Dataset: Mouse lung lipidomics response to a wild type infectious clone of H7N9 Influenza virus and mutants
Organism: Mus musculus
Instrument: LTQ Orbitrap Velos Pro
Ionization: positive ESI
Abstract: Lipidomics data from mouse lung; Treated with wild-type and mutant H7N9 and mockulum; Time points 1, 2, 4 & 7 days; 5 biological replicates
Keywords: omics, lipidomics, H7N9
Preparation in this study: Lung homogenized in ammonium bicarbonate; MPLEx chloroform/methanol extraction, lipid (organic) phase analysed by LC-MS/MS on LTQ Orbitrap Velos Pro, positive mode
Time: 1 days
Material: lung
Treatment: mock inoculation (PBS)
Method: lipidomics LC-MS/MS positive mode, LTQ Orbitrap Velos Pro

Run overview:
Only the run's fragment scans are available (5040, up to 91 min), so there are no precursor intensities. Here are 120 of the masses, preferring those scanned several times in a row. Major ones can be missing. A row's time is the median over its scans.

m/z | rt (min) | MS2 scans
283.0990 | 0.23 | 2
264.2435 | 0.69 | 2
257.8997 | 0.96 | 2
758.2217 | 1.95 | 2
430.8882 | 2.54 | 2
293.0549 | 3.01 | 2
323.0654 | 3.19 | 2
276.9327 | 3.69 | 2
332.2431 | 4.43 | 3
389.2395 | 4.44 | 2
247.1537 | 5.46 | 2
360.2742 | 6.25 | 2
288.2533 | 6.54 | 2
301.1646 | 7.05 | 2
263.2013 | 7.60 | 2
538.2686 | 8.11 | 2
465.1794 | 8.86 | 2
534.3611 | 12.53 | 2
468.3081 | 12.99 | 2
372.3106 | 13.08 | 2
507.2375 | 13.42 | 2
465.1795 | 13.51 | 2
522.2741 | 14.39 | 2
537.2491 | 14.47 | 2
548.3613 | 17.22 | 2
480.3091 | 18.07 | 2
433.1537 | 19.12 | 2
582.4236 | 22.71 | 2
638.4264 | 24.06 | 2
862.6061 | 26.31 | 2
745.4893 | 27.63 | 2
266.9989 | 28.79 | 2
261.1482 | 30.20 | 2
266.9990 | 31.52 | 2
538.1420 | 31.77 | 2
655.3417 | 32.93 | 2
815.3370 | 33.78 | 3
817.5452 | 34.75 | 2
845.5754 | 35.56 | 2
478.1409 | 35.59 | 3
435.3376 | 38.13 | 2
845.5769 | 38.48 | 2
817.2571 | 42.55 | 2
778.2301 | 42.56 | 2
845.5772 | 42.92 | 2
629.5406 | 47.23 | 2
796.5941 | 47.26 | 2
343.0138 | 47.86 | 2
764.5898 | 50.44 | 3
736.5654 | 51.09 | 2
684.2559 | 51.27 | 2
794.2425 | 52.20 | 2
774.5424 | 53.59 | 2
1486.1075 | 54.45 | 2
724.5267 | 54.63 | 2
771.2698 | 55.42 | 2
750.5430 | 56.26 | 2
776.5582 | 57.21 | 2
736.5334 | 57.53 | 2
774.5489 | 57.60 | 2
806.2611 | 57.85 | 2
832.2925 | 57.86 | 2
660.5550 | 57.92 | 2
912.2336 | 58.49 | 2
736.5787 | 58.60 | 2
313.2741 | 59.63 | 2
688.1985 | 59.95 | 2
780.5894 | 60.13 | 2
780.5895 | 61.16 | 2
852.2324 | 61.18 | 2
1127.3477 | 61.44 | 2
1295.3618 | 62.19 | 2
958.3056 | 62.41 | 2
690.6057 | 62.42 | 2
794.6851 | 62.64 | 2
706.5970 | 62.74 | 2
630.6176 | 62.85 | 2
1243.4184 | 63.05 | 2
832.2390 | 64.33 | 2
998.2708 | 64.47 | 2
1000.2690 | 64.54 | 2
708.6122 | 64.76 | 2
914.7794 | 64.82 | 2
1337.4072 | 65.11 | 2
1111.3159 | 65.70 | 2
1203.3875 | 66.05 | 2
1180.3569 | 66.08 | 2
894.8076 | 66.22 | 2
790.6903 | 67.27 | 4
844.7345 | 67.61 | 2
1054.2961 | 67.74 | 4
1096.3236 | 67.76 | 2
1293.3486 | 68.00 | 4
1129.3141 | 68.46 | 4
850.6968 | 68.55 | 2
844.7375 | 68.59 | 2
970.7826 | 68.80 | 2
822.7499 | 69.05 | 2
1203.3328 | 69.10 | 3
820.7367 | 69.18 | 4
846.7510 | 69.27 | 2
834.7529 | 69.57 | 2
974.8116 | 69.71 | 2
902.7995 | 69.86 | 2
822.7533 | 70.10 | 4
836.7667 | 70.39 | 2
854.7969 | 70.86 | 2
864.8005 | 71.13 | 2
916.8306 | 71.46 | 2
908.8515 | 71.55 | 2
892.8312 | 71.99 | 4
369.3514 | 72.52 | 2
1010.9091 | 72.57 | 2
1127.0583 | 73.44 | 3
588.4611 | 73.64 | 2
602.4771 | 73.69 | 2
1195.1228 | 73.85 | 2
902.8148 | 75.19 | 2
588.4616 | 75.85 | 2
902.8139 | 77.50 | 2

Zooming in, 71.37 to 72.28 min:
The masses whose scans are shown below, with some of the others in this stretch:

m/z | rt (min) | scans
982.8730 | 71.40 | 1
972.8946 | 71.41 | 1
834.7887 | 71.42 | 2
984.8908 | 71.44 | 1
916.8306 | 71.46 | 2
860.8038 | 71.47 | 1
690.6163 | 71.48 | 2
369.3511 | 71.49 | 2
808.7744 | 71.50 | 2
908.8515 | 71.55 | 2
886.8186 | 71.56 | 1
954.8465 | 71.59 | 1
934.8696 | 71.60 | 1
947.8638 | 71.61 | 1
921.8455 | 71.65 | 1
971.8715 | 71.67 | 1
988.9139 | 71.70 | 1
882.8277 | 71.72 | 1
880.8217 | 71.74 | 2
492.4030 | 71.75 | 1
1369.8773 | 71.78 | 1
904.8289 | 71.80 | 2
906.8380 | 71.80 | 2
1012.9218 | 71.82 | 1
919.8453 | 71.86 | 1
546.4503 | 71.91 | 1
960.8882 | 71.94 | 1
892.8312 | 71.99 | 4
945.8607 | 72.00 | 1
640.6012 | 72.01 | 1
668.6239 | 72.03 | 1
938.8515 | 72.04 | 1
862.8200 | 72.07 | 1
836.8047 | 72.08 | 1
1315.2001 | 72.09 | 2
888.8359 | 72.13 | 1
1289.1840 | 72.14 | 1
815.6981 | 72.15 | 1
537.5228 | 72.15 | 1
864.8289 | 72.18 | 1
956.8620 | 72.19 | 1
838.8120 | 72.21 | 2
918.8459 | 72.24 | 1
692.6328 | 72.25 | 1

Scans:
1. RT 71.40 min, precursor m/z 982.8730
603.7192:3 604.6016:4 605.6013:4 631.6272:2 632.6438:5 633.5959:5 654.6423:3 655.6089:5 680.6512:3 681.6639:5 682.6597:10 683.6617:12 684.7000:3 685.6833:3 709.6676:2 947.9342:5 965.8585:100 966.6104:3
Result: Ion formula probably C63H116NO6+. This scan alone may not settle the call.

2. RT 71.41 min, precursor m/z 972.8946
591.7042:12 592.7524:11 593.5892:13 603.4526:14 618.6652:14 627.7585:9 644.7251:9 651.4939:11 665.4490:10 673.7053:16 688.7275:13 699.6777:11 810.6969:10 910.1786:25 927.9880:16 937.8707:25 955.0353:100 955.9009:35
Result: Ion formula probably C62H118NO6+.

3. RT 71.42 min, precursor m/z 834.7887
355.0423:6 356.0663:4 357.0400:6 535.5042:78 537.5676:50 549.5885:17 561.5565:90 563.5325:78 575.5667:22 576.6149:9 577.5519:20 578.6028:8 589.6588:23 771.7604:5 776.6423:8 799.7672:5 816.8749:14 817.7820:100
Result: The ion is C53H104NO5+. This scan alone may not settle the call.

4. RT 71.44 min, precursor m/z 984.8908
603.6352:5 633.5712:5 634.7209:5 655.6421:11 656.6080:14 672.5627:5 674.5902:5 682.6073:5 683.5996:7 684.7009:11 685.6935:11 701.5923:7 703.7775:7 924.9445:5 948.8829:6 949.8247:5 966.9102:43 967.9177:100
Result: Ion formula probably C63H118NO6+.

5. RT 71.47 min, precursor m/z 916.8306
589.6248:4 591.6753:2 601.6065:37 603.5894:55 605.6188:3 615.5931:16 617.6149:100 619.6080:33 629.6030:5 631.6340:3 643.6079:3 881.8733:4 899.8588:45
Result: Ion formula probably C58H110NO6+.

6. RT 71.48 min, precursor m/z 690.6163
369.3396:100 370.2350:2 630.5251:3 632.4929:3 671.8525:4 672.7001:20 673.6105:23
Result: Ion formula probably C47H80NO2+. This scan alone may not settle the call. Confidence 0.75.
Peak formulas, by exact mass: 369.3396 = C26H43N+•

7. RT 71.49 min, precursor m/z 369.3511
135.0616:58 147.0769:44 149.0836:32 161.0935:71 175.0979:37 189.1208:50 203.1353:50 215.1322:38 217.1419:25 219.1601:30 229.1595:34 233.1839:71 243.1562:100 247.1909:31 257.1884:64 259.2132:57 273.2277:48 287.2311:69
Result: The ion is C27H45+. This scan alone may not settle the call. Some main peaks are unassigned, so the spectrum may be mixed.

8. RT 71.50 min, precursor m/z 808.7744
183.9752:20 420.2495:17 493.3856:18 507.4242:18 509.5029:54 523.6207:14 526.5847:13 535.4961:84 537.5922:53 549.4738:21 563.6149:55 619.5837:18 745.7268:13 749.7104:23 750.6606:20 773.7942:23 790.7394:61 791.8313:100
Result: Ion formula probably C51H102NO5+.

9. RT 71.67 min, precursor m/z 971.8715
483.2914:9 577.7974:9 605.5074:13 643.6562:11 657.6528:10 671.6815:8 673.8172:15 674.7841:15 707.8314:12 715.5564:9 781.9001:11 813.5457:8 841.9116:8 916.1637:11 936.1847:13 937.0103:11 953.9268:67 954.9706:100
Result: Ion formula probably C61H115N2O6+. Another ion of the same compound would help confirm this.

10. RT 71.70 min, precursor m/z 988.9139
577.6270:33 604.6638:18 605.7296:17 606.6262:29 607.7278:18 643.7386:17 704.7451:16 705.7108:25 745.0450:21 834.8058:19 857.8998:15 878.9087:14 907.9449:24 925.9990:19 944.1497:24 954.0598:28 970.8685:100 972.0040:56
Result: Ion formula probably C63H120NO6+. The selected precursor is its M+2 isotope peak.

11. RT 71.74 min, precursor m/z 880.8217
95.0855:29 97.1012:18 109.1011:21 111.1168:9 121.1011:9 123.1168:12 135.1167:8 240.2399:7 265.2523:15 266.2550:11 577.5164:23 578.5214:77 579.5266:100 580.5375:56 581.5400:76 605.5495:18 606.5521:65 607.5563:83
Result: Low-mass fragments fit 135.1167 C10H15+, 123.1168 C9H15+, 121.1011 C9H13+, 111.1168 C8H15+, 109.1011 C8H13+, 97.1012 C7H13+, 95.0855 C7H11+.

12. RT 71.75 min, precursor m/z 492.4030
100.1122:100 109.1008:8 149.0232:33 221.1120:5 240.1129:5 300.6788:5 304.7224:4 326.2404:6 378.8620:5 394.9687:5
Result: Low-mass fragments fit 109.1008 C8H13+, 100.1122 C6H14N+.

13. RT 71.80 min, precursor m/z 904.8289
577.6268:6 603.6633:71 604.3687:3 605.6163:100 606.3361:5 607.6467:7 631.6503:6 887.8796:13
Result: Ion formula probably C57H110NO6+.

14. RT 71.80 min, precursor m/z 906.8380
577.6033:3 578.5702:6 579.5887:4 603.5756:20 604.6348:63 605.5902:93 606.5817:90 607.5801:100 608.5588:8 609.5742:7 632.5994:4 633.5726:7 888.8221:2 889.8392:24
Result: The ion is C57H110NO6+. The selected precursor is its M+2 isotope peak.

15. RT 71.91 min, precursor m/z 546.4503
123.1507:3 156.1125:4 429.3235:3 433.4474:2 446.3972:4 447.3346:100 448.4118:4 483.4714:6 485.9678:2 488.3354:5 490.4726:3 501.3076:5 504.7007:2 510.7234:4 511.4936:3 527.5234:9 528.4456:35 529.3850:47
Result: Ion formula probably C34H60NO4+. Confidence 0.54.
Peak formulas, by exact mass: 447.3346 = C27H45NO4+•

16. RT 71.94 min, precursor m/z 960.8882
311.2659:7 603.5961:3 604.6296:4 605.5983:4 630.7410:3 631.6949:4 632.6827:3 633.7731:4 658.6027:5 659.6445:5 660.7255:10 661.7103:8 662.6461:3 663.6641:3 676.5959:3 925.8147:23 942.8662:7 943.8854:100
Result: Ion formula probably C61H116NO6+. The selected precursor is its M+2 isotope peak.

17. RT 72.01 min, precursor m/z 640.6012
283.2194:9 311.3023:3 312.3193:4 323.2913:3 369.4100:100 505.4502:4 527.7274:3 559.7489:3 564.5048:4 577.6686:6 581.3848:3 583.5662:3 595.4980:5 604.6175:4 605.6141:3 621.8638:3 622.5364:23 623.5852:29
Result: Ion formula probably C43H78NO2+. Confidence 0.76.
Peak formulas, by exact mass: 369.4100 = C25H53O+

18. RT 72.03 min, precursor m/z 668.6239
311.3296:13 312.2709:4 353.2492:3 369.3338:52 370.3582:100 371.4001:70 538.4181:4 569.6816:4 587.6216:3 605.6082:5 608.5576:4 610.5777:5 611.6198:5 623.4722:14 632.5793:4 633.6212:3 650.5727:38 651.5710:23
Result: Ion formula probably C45H80NO2+. The selected precursor is its M+2 isotope peak.

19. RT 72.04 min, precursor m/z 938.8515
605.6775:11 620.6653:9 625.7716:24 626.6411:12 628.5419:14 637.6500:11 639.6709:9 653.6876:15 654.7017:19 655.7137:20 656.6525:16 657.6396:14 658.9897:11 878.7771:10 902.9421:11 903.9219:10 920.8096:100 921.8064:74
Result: Ion formula probably C61H112NO5+.

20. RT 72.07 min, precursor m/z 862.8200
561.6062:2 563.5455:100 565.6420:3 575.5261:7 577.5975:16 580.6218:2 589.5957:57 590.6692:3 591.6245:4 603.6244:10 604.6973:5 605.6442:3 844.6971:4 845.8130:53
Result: Ion formula probably C55H108NO5+. This scan alone may not settle the call.

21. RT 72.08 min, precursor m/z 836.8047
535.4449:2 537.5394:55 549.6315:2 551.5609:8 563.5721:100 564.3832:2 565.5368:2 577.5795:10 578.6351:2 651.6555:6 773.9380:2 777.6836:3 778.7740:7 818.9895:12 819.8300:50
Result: Ion formula probably C53H106NO5+. Some main peaks are unassigned, so the spectrum may be mixed.

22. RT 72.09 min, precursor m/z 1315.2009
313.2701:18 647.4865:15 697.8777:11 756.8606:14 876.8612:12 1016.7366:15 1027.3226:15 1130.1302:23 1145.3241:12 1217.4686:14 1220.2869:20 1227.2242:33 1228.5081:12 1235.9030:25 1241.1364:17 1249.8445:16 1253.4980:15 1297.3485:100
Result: Ion formula probably C90H156NO4+. Another ion of the same compound would help confirm this.

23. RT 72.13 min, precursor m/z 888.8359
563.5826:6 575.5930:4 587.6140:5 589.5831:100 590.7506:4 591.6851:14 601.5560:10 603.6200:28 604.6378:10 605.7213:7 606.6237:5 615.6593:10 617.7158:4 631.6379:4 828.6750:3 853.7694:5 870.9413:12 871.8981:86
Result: Ion formula probably C57H110NO5+. This scan alone may not settle the call.

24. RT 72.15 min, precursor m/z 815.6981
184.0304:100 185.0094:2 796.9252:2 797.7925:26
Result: A weak lead: SM 42:1;O2, C47H95N2O6P, [M+H]+. Confidence 0.64.

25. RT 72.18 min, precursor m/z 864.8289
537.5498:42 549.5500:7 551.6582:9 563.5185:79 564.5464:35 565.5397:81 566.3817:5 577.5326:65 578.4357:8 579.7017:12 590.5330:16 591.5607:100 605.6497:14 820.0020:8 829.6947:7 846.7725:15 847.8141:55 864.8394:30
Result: Ion formula probably C55H108NO5+. The selected precursor is its M+2 isotope peak.

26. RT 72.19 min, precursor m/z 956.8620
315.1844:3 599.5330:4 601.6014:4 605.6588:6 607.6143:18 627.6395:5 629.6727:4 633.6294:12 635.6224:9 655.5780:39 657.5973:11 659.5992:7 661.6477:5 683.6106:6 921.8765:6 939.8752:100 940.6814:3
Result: The ion is C61H114NO6+. Some main peaks are unassigned, so the spectrum may be mixed.

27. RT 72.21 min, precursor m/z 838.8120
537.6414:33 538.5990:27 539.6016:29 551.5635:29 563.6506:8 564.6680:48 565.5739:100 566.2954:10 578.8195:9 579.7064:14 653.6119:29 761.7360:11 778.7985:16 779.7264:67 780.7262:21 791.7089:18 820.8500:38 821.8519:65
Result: Ion formula probably C53H106NO5+. The selected precursor is its M+2 isotope peak.

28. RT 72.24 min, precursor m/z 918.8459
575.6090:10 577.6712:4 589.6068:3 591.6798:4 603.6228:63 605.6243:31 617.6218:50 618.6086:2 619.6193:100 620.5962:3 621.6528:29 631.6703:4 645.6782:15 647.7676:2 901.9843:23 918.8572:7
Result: Ion formula probably C58H112NO6+.

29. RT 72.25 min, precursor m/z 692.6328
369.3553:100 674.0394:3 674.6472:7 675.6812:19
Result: Ion formula probably C47H82NO2+. This scan alone may not settle the call.

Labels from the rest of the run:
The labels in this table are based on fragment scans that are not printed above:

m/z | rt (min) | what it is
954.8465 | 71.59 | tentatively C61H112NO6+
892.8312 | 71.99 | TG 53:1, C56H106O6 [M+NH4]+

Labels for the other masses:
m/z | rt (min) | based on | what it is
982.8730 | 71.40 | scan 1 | tentatively C63H116NO6+
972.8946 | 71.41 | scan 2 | tentatively C62H118NO6+
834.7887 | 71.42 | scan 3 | probably C53H104NO5+
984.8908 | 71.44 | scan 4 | tentatively C63H118NO6+
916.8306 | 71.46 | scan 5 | tentatively C58H110NO6+
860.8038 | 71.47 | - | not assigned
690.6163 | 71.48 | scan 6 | tentatively C47H80NO2+
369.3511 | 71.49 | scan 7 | probably C27H45+ (the spectrum may be mixed)
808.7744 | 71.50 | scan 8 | tentatively C51H102NO5+
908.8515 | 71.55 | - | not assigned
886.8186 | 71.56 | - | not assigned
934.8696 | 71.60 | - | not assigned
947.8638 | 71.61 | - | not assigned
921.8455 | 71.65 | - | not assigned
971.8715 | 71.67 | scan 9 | tentatively C61H115N2O6+
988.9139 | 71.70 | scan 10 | perhaps an isotope peak of C63H120NO6+
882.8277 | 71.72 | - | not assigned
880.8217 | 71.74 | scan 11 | not assigned
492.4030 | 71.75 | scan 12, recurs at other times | not assigned (perhaps background, or a peak's tail)
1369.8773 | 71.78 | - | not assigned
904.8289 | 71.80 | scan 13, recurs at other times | tentatively C57H110NO6+ (perhaps background, or a peak's tail)
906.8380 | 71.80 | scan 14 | perhaps an isotope peak of C57H110NO6+
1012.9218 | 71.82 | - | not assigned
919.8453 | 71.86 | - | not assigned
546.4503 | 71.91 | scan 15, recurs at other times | tentatively C34H60NO4+ (perhaps background, or a peak's tail)
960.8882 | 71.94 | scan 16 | perhaps an isotope peak of C61H116NO6+
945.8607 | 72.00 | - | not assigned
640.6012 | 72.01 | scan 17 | tentatively C43H78NO2+
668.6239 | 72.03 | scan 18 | perhaps an isotope peak of C45H80NO2+
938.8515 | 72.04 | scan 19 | tentatively C61H112NO5+
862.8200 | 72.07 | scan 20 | tentatively C55H108NO5+
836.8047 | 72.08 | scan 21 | tentatively C53H106NO5+ (the spectrum may be mixed)
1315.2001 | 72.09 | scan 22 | tentatively C90H156NO4+
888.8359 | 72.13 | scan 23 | tentatively C57H110NO5+
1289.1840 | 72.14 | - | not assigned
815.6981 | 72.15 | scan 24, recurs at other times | tentatively SM 42:1;O2, C47H95N2O6P [M+H]+ (perhaps background, or a peak's tail)
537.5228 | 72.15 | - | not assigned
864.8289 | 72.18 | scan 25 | perhaps an isotope peak of C55H108NO5+
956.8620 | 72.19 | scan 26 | probably C61H114NO6+ (the spectrum may be mixed)
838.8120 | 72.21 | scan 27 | perhaps an isotope peak of C53H106NO5+
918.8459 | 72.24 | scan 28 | tentatively C58H112NO6+
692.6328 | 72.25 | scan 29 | tentatively C47H82NO2+